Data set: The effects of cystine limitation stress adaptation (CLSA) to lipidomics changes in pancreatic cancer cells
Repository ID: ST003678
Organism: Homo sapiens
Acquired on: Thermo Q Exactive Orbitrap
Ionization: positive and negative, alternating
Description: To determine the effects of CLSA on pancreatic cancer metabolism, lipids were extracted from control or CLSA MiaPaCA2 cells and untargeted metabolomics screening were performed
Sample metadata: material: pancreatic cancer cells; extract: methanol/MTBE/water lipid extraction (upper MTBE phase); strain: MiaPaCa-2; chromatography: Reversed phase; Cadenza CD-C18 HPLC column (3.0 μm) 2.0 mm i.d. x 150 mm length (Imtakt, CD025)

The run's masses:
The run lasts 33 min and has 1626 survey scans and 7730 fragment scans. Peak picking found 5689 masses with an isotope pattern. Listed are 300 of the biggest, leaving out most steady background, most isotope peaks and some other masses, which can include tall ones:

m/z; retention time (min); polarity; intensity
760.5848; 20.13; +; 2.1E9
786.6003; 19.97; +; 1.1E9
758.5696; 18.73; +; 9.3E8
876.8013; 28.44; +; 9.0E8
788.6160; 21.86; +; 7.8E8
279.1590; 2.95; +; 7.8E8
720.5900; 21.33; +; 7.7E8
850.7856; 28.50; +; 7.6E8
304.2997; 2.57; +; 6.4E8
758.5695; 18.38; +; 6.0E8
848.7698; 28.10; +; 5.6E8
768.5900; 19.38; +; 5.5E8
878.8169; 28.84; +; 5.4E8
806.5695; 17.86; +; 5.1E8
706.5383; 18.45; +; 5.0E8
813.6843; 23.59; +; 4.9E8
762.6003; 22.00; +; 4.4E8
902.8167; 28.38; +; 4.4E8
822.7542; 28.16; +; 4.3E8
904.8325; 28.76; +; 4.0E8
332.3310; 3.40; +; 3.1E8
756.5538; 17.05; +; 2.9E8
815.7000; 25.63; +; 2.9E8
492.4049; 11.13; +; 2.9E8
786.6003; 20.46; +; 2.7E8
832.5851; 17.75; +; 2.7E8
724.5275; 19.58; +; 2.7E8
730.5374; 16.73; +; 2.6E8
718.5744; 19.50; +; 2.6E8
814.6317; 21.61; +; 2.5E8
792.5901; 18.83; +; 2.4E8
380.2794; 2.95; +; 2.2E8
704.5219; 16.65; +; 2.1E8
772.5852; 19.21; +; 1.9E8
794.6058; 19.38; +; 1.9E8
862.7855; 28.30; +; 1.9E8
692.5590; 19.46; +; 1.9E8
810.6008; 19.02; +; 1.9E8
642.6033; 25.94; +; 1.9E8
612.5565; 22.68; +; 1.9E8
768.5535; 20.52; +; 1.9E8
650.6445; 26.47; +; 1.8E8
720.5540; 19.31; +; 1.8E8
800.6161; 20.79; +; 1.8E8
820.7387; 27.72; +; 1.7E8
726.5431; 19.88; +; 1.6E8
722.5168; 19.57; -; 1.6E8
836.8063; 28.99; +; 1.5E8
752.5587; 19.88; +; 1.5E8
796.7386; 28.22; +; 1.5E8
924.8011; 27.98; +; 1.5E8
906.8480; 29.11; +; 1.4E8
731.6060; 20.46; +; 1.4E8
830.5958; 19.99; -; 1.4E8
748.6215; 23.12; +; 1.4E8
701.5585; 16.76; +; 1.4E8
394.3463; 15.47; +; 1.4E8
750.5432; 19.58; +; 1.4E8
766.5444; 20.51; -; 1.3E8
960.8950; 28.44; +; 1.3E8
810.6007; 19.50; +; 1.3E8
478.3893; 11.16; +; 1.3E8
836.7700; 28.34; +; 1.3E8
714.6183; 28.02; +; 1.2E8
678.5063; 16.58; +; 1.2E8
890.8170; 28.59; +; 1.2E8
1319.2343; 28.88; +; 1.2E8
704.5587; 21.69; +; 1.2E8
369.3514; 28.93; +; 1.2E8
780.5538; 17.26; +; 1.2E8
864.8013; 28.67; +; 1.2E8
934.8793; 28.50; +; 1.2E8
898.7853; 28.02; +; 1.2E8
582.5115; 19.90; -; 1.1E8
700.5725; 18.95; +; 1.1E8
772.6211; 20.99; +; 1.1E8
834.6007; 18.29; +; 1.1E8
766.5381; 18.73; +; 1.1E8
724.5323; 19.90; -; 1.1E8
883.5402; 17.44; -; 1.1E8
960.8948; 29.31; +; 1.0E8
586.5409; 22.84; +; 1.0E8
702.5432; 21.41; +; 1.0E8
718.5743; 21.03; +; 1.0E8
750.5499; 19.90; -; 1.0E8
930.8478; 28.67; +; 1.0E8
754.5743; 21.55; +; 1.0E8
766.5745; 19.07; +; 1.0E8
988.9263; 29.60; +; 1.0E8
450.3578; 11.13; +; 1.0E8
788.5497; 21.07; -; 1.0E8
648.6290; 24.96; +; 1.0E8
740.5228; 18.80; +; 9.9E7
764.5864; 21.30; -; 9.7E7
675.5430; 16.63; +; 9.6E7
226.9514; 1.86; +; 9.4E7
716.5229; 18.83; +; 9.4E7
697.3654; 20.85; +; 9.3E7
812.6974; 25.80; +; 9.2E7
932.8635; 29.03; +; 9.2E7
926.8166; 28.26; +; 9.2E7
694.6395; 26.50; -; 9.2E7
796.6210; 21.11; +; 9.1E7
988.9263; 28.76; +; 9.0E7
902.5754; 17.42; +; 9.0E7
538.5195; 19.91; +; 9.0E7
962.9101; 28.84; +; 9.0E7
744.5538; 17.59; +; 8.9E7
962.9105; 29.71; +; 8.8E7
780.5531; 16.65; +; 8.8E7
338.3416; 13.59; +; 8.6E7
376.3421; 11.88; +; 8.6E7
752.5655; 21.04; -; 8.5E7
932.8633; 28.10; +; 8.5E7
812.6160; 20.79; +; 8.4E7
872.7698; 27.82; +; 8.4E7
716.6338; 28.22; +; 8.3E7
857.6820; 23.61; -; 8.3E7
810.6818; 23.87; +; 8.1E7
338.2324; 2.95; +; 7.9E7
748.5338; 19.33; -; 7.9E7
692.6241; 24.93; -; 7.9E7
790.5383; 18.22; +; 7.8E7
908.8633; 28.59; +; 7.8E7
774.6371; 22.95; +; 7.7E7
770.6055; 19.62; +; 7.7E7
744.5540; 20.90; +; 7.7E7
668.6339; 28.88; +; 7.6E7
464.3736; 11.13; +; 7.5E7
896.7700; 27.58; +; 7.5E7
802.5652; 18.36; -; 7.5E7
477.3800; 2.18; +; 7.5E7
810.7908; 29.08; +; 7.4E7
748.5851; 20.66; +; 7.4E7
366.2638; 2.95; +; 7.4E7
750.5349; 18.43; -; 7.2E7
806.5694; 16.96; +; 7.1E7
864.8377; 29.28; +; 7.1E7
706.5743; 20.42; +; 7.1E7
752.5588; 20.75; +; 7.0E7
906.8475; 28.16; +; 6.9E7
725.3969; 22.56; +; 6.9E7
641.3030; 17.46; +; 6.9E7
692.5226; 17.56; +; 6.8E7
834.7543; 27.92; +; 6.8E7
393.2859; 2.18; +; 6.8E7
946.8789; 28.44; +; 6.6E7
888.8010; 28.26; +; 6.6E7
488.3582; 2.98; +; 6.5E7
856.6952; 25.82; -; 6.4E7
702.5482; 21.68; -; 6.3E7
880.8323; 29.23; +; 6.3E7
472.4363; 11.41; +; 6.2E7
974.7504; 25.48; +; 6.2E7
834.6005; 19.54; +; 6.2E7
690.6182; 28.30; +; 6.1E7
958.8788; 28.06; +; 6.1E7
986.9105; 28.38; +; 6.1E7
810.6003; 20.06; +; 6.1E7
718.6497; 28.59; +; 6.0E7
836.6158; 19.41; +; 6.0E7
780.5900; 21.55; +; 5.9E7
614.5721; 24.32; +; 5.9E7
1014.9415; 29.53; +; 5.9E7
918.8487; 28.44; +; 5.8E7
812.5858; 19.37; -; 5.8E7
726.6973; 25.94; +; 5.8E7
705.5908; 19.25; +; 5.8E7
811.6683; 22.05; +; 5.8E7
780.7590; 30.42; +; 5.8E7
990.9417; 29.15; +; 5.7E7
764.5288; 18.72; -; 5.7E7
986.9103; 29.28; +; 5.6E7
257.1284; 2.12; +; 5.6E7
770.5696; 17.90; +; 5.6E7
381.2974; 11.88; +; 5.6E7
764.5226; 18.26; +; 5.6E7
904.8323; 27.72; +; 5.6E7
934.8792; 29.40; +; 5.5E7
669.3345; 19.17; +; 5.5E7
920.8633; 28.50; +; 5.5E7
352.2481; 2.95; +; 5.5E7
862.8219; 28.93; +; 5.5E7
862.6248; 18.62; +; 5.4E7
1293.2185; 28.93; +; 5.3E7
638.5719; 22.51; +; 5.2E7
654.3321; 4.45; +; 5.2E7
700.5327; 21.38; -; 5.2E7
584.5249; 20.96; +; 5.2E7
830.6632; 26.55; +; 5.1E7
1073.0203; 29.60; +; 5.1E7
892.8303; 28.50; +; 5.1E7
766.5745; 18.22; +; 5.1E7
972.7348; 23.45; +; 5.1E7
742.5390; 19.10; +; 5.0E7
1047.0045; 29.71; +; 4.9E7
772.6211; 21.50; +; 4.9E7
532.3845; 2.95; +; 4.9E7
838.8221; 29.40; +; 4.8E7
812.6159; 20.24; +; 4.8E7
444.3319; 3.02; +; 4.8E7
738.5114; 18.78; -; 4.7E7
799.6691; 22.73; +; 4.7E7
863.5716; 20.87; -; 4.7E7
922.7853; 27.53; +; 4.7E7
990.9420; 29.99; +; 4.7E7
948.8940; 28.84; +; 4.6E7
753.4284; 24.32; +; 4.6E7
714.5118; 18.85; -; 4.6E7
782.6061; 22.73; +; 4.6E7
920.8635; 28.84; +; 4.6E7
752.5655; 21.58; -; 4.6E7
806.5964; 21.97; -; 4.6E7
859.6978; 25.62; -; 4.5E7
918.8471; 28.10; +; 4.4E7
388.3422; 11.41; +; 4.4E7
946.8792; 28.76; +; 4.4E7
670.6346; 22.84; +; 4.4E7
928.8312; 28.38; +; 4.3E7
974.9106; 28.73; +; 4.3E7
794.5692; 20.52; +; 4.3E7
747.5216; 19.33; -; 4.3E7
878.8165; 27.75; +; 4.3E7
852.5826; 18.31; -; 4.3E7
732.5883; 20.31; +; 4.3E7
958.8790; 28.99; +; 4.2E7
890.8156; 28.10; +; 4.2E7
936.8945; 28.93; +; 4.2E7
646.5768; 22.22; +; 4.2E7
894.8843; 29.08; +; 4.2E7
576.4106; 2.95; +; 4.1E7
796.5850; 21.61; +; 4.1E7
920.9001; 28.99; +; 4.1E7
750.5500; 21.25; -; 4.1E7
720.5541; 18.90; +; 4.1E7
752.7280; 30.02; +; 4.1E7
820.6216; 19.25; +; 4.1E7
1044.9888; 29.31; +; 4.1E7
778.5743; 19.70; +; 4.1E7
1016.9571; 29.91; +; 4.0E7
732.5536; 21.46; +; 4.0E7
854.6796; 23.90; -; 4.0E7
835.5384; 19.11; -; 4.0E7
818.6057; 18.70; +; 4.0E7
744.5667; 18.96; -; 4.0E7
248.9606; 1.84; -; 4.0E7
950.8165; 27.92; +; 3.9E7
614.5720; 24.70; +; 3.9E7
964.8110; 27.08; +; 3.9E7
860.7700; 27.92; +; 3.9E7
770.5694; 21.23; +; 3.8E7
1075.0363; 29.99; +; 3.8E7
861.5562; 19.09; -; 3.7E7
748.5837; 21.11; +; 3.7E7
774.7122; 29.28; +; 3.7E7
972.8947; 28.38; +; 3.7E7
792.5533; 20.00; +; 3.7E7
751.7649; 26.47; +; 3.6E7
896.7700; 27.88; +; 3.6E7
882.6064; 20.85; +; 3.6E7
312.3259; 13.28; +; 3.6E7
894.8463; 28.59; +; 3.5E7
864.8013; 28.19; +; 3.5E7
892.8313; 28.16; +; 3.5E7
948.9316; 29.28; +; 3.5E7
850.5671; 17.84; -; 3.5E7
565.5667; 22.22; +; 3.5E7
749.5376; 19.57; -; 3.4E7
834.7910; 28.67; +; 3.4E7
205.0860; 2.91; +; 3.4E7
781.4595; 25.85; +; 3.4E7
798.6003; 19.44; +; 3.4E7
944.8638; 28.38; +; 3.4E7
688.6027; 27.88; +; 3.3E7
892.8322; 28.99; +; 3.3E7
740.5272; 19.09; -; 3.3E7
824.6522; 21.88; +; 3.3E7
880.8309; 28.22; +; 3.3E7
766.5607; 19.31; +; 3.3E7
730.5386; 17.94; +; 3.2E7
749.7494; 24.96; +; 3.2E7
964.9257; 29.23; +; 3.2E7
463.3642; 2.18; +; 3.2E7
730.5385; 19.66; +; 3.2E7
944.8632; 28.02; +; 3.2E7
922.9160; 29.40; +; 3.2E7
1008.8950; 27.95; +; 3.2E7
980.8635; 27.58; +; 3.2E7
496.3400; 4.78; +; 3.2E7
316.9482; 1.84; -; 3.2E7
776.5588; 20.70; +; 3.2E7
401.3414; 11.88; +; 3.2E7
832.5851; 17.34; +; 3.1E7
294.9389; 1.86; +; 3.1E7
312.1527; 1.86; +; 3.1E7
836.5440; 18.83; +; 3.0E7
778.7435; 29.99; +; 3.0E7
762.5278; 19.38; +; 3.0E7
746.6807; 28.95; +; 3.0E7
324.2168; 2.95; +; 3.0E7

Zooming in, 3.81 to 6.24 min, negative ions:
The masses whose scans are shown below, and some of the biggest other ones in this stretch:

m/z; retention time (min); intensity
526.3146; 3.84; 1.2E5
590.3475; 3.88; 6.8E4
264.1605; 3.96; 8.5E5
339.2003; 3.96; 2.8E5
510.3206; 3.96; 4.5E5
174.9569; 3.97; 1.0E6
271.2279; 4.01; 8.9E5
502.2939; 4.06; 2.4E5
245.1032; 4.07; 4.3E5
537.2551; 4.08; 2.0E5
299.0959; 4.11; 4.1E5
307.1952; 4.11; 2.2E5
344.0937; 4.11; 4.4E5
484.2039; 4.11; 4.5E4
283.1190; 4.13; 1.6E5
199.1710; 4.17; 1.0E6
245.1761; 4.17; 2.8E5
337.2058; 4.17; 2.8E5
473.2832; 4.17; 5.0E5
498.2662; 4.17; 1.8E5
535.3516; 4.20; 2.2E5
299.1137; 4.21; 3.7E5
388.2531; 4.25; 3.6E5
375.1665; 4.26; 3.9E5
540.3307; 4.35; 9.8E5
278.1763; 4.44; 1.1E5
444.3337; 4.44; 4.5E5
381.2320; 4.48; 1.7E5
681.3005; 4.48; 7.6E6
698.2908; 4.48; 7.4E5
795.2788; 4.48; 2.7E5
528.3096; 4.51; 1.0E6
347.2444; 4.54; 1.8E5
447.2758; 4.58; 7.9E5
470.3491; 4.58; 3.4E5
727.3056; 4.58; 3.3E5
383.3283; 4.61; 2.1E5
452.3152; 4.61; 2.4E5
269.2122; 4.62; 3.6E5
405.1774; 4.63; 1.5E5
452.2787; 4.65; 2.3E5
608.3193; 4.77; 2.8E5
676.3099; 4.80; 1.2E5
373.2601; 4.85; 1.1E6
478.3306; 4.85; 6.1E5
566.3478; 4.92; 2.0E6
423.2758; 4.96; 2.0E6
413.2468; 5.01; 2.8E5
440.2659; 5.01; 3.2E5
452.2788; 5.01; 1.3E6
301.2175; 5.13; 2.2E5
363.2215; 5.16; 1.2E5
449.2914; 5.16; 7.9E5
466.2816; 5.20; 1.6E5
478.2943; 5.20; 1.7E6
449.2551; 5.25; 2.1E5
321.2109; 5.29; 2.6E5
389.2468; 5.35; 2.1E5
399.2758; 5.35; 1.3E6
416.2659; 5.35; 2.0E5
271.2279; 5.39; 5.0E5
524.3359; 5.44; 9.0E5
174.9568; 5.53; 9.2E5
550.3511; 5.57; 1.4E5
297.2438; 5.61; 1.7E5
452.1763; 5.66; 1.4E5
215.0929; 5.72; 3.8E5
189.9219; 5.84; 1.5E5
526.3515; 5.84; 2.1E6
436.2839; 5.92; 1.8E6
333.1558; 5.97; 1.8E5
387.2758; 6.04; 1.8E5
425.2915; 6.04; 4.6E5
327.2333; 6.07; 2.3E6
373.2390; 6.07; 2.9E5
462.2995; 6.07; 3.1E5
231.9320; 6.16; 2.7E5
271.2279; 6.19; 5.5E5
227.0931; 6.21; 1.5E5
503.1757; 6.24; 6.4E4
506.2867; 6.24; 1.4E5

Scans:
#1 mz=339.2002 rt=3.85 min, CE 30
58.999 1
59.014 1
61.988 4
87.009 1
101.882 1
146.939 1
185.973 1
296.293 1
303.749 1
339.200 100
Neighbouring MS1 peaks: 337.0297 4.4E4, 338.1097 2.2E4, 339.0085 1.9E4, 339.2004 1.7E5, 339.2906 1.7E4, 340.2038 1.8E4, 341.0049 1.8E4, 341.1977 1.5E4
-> By mass alone: 87.009 C3H3O3-, 59.014 C2H3O2-. No formula scored well. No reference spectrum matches.

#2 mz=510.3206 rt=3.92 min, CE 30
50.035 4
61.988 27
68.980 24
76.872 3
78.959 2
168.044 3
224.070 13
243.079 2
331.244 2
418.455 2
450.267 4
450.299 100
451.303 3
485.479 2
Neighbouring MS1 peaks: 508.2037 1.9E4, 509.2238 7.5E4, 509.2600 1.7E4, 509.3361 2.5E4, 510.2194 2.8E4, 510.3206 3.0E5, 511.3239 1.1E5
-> Ion formula C24H49NO8P-; adduct and structure open. Likely class: Glycerophospholipids.

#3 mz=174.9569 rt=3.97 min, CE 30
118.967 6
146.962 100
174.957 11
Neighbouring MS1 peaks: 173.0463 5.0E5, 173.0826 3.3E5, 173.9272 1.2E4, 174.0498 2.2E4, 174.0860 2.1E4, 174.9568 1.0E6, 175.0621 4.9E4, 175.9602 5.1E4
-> Reads as inorganic or metal-containing ion.

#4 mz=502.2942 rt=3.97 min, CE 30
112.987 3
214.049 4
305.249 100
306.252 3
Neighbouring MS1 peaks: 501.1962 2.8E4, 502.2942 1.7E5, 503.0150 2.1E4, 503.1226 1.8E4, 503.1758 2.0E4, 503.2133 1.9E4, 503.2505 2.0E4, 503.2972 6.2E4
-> Fragments are those of a lysophosphatidylethanolamine. Mass fits LPE 20:3, C25H46NO7P, as [M-H]-. Double-bond position and branching are not determined.

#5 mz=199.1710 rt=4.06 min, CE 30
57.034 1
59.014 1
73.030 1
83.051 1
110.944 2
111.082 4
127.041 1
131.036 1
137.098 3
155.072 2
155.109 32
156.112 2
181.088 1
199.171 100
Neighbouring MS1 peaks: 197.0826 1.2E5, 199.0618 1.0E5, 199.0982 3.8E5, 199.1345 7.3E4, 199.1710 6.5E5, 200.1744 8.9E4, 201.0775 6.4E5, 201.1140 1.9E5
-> Tentative composition C12H23O2-. This spectrum alone may not be enough to confirm it.

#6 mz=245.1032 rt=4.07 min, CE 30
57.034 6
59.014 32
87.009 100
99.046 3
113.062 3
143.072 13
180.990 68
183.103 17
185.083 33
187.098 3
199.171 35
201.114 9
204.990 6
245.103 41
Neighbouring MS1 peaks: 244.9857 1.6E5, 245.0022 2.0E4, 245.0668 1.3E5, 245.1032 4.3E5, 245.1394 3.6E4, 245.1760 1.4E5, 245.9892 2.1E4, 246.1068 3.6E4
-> Ion formula C11H17O6-; adduct and structure open.

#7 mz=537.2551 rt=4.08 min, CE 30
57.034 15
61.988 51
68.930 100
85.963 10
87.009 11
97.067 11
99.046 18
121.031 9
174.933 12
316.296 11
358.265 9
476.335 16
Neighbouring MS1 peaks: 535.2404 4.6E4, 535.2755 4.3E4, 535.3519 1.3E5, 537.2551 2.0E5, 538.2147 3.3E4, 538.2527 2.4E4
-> By mass alone: 87.009 C3H3O3-, 57.034 C3H5O-. No formula scored well. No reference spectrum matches.

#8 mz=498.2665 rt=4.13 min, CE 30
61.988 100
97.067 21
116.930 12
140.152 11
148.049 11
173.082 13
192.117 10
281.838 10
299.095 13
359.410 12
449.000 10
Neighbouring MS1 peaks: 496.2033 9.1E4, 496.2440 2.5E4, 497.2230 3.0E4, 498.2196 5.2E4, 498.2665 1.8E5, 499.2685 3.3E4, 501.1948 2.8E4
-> Formula candidates: C32H36NO4-, score 0.26; C20H40N3O11-, score 0.16. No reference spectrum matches.

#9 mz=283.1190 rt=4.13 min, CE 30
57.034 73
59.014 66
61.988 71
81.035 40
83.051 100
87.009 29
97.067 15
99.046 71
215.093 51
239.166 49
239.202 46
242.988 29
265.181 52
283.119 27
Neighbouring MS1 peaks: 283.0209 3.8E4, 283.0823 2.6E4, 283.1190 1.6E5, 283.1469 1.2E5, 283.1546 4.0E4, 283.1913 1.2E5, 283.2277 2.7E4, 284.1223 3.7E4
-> Tentative composition C14H19O6-. This spectrum alone may not be enough to confirm it. The spectrum may be mixed.

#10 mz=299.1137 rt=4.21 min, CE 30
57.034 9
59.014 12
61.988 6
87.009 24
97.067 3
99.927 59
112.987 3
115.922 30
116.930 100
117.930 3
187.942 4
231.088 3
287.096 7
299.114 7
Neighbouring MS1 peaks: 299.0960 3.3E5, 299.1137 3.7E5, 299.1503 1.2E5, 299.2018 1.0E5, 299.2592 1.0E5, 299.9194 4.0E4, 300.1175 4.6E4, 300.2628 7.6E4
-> Tentative composition C14H19O7-. The spectrum may be mixed.

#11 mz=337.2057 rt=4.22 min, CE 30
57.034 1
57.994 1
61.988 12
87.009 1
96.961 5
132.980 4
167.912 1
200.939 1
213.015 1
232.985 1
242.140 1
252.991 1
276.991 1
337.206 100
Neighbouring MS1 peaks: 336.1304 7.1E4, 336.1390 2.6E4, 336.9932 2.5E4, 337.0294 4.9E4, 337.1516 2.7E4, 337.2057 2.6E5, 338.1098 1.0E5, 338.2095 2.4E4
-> By mass alone: 87.009 C3H3O3-, 57.034 C3H5O-. No formula scored well. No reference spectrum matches.

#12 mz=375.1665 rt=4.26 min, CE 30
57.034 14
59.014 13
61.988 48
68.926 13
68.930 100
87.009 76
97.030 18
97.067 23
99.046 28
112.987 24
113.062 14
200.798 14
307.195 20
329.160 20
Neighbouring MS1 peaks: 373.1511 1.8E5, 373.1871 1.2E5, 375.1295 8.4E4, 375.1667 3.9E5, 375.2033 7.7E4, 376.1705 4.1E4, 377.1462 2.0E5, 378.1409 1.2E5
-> Precursor loses CH2O2 to 329.160. Tentative composition C17H27O9-.

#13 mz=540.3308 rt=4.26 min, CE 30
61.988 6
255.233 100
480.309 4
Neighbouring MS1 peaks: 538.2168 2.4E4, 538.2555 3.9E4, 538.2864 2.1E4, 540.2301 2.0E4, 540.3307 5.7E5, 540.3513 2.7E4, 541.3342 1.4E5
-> Level 3: LPC 16:0 | C24H50NO7P | [M+HCOO]-. The spectrum gives chain length, not branching or attachment site.

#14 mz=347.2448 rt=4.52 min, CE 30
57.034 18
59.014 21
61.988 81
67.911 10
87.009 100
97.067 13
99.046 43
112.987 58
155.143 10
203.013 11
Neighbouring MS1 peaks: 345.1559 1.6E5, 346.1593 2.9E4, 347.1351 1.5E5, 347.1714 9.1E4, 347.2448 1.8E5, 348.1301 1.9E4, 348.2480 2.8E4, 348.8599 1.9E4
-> By mass alone: 87.009 C3H3O3-, 59.014 C2H3O2-, 57.034 C3H5O-. No formula scored well. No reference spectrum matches. The spectrum may be mixed.

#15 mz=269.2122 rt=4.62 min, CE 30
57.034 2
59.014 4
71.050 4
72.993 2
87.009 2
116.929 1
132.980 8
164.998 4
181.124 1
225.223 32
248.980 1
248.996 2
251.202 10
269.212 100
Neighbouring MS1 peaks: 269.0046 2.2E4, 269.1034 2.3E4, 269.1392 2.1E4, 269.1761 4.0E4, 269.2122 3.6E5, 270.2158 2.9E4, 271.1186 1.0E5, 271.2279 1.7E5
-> Ion C16H29O3-, likely [M-H]- of C16H30O3; structure open.
Chance of each structure for C16H30O3 [M-H]-:
0.13 4-keto palmitic acid, CCCCCCCCCCCCC(=O)CCC(=O)O
0.03 14-oxohexadecanoic acid, CCC(=O)CCCCCCCCCCCCC(=O)O
0.84 not listed

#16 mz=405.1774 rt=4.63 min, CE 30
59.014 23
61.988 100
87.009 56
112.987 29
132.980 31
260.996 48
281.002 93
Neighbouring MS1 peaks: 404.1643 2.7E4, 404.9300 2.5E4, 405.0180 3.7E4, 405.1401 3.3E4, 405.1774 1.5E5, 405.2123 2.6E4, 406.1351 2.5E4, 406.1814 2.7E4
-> By mass alone: 87.009 C3H3O3-, 59.014 C2H3O2-. No formula scored well. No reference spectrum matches.

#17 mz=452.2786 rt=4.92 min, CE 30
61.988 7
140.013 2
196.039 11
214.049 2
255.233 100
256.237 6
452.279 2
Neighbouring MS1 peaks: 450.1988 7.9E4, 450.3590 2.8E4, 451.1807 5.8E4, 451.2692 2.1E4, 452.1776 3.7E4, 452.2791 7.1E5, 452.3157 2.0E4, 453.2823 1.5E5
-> Level 3: LPE 16:0 | C21H44NO7P | [M-H]-. Branching and the place of the chain on the backbone are not determined.

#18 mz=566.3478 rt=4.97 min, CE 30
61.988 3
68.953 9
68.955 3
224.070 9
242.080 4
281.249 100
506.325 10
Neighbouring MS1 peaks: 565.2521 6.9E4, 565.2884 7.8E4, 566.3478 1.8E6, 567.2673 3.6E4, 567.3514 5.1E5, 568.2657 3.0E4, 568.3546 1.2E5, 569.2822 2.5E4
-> lysophosphatidylcholine; LPC 18:1; C26H52NO7P; [M+HCOO]-.

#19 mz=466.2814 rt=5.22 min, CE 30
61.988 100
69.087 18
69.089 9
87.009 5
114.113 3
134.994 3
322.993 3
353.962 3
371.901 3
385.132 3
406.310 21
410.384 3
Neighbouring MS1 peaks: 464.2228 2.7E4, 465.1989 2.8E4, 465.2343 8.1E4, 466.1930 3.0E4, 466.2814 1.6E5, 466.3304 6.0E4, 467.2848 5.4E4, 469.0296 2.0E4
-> Formula candidates: C25H40NO7-, score 0.42. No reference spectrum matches.

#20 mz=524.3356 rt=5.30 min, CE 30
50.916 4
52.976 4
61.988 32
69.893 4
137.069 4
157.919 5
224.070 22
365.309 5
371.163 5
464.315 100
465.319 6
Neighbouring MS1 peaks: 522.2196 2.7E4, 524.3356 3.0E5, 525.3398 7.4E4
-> Ion formula C25H51NO8P-; adduct and structure open. Likely class: Glycerophospholipids.

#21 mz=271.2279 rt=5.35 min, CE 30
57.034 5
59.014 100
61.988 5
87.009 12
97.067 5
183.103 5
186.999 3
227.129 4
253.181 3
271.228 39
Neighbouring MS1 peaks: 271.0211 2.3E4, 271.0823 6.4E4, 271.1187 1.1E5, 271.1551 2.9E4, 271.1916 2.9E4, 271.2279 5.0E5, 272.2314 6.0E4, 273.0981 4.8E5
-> Ion formula C16H31O3-; adduct and structure open.

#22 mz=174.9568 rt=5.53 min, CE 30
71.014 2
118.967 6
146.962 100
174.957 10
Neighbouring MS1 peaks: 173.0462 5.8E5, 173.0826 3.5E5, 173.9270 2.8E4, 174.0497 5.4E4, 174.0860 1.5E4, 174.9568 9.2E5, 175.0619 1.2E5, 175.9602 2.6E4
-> Reads as inorganic or metal-containing ion.

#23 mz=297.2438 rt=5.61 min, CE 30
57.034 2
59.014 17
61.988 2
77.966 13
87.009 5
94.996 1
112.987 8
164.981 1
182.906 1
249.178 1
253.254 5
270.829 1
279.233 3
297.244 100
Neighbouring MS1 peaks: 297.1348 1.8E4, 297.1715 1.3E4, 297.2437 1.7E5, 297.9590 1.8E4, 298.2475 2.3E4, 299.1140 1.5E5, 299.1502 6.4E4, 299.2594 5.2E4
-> Ion C18H33O3-, likely [M-H]- of C18H34O3; structure open.
Chance of each structure for C18H34O3 [M-H]-:
0.21 12-Oxooctadecanoic acid, CCCCCCC(=O)CCCCCCCCCCC(=O)O
0.08 10-Oxooctadecanoic acid, CCCCCCCCC(=O)CCCCCCCCC(=O)O
0.07 4-Oxooctadecanoic acid, CCCCCCCCCCCCCCC(=O)CCC(=O)O
0.07 18-oxooctadecanoic acid, O=CCCCCCCCCCCCCCCCCC(=O)O
0.57 not listed

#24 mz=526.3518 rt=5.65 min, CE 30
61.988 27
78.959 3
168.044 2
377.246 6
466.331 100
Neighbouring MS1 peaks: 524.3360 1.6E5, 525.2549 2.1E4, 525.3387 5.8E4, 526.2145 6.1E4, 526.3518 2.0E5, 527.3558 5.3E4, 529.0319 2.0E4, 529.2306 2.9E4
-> Ion formula C25H53NO8P-; adduct and structure open. Likely class: Glycerophospholipids.

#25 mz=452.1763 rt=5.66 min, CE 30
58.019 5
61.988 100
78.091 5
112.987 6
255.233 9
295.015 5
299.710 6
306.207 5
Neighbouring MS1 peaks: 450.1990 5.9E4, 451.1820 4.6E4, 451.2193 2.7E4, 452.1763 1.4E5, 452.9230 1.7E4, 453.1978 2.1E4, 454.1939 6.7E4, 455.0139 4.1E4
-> Formula candidates: C22H32NO5P2-, score 0.08. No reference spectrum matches.

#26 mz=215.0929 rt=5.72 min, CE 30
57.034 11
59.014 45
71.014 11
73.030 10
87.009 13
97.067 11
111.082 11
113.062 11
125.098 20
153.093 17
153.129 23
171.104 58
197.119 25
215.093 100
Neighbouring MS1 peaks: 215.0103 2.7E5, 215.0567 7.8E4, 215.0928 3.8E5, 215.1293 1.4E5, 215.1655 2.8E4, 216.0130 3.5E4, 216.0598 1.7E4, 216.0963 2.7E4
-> Ion formula C10H15O5-; adduct and structure open.

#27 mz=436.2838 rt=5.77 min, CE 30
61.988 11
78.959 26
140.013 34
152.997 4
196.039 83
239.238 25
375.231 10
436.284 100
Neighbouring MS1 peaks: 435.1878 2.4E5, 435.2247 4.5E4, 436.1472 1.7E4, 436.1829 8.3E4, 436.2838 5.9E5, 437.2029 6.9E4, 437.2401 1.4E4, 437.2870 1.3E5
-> Ion formula C21H43NO6P-; adduct and structure open. Likely class: Glycerophospholipids.

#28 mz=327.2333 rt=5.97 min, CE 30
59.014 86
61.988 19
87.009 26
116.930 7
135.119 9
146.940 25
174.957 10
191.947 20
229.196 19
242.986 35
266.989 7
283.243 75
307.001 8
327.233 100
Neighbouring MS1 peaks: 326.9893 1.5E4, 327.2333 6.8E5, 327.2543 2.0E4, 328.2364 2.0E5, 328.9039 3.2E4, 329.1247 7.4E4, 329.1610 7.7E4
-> Ion formula C22H31O2-; adduct and structure open. Likely class: Fatty Acyls.

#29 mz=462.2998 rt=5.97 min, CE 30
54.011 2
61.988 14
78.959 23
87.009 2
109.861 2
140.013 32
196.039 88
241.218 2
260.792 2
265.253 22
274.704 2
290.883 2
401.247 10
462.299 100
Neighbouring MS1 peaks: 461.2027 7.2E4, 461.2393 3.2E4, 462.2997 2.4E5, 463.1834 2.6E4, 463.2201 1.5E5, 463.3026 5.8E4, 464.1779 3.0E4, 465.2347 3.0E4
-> Ion formula C23H45NO6P-; adduct and structure open. Likely class: Glycerophospholipids.

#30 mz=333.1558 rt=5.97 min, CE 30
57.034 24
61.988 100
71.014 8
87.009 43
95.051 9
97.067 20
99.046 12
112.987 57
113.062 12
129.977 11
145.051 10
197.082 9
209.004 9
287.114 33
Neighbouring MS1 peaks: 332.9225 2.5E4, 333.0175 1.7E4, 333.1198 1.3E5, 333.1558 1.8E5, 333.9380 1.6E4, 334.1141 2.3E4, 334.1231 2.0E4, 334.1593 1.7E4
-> Precursor loses C2H6O to 287.114. By mass alone: 95.051 C6H7O-, 87.009 C3H3O3-, 71.014 C3H3O2-, 57.034 C3H5O-. No formula scored well. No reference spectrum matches. The spectrum may be mixed.

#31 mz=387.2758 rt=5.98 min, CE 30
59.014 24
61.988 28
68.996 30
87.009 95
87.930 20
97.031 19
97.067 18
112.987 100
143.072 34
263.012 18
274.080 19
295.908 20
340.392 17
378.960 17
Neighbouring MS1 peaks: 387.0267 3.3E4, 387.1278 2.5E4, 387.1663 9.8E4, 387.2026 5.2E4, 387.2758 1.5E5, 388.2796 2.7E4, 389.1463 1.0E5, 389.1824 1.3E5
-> Tentative composition C21H39O6-. The spectrum may be mixed.

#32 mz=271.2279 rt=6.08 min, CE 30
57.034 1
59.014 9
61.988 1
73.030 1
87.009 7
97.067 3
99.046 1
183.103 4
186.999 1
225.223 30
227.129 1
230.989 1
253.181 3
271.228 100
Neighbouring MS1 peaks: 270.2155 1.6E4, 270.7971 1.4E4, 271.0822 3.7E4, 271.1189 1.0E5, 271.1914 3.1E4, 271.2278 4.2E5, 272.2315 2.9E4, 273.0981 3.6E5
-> Ion formula C16H31O3-; adduct and structure open. Likely class: Fatty Acyls.

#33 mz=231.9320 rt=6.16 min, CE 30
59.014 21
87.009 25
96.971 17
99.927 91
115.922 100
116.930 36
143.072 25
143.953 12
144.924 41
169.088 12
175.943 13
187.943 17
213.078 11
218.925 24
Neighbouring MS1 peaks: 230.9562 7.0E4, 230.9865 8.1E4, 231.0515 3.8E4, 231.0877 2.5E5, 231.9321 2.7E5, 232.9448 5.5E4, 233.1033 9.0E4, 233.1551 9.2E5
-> Reads as inorganic or metal-containing ion.

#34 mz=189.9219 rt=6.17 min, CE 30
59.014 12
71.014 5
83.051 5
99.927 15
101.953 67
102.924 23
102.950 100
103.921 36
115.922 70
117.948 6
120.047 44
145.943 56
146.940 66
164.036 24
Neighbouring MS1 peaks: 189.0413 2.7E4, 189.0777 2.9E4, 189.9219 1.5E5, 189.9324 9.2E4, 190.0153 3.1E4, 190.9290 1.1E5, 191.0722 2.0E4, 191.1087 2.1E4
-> Reads as inorganic or metal-containing ion.

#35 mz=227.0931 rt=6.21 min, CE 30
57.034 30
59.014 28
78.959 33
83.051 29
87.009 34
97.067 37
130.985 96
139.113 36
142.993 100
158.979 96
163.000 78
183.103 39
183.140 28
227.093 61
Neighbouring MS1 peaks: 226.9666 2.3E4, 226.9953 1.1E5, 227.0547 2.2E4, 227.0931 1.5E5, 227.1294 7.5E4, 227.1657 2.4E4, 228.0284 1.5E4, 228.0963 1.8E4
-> Precursor loses CO2 to 183.103. Tentative composition C11H15O5-. Another ion of the same compound would help confirm this. The spectrum may be mixed.

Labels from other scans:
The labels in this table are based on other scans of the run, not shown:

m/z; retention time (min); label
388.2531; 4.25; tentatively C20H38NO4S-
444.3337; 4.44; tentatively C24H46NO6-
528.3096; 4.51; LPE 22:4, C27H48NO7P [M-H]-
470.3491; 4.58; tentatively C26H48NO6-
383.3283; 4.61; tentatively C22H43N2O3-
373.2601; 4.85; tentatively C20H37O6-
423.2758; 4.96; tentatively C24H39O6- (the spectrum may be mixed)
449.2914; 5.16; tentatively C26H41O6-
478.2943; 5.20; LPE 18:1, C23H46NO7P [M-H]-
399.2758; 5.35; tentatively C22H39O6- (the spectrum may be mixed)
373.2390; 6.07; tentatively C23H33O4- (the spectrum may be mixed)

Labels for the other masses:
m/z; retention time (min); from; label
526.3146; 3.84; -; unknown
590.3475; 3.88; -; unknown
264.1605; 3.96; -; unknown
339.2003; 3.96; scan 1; unknown
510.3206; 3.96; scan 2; C24H49NO8P-
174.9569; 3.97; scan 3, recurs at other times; probably an inorganic or metal-containing ion (perhaps background, or a peak's tail)
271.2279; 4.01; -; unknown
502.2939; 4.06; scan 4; LPE 20:3, C25H46NO7P [M-H]-
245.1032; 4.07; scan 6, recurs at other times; C11H17O6- (perhaps background, or a peak's tail)
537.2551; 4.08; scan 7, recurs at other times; unknown (perhaps background, or a peak's tail)
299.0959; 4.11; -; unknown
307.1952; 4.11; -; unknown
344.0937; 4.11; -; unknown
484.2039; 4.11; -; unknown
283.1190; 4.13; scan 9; tentatively C14H19O6- (the spectrum may be mixed)
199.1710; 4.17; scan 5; tentatively C12H23O2-
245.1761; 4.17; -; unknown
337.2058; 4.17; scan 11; unknown
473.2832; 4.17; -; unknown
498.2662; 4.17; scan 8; unknown
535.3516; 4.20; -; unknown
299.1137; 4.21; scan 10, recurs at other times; tentatively C14H19O7- (the spectrum may be mixed) (perhaps background, or a peak's tail)
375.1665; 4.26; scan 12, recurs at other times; tentatively C17H27O9- (perhaps background, or a peak's tail)
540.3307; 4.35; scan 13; LPC 16:0, C24H50NO7P [M+HCOO]-
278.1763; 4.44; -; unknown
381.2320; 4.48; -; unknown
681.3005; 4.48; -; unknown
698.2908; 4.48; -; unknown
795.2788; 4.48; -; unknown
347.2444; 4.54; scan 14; unknown
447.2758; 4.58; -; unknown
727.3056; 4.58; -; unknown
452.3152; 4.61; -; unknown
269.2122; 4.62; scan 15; probably C16H30O3 [M-H]-
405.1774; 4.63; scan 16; unknown
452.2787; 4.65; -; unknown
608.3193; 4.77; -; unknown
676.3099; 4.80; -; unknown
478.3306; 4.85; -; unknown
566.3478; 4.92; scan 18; LPC 18:1, C26H52NO7P [M+HCOO]-
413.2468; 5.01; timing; probably [M+Cl]- of the molecule that gives 423.2758 (tentatively C23H38O4)
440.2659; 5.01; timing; probably [M+NO3]- of the molecule that gives 423.2758 (tentatively C23H38O4)
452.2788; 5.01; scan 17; LPE 16:0, C21H44NO7P [M-H]-
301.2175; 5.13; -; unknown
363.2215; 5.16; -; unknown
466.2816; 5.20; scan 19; unknown
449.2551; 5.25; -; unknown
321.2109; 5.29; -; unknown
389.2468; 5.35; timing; probably [M+Cl]- of the molecule that gives 399.2758 (tentatively C21H38O4)
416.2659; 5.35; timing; probably [M+NO3]- of the molecule that gives 399.2758 (tentatively C21H38O4)
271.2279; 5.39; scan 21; C16H31O3-
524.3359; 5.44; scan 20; C25H51NO8P-
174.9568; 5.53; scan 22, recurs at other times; probably an inorganic or metal-containing ion (perhaps background, or a peak's tail)
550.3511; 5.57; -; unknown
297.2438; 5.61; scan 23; probably C18H34O3 [M-H]-
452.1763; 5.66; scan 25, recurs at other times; unknown (perhaps background, or a peak's tail)
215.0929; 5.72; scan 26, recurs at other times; C10H15O5- (perhaps background, or a peak's tail)
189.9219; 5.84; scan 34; probably an inorganic or metal-containing ion
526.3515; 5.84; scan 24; C25H53NO8P-
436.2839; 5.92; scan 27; C21H43NO6P-
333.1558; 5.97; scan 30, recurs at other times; unknown (perhaps background, or a peak's tail)
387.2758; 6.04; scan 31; tentatively C21H39O6- (the spectrum may be mixed)
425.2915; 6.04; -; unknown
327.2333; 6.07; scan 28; C22H31O2-
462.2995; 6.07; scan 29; C23H45NO6P-
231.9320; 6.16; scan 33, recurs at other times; probably an inorganic or metal-containing ion (perhaps background, or a peak's tail)
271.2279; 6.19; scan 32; C16H31O3-
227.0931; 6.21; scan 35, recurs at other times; tentatively C11H15O5- (the spectrum may be mixed) (perhaps background, or a peak's tail)
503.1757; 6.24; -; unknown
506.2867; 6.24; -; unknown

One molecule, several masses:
- At 4.96 min, 3 masses probably come from one molecule, C23H38O4: 423.2758 [M+HCOO]-, 413.2468 [M+Cl]- and 440.2659 [M+NO3]-.
- At 5.35 min, 3 masses probably come from one molecule, C21H38O4: 399.2758 [M+HCOO]-, 389.2468 [M+Cl]- and 416.2659 [M+NO3]-.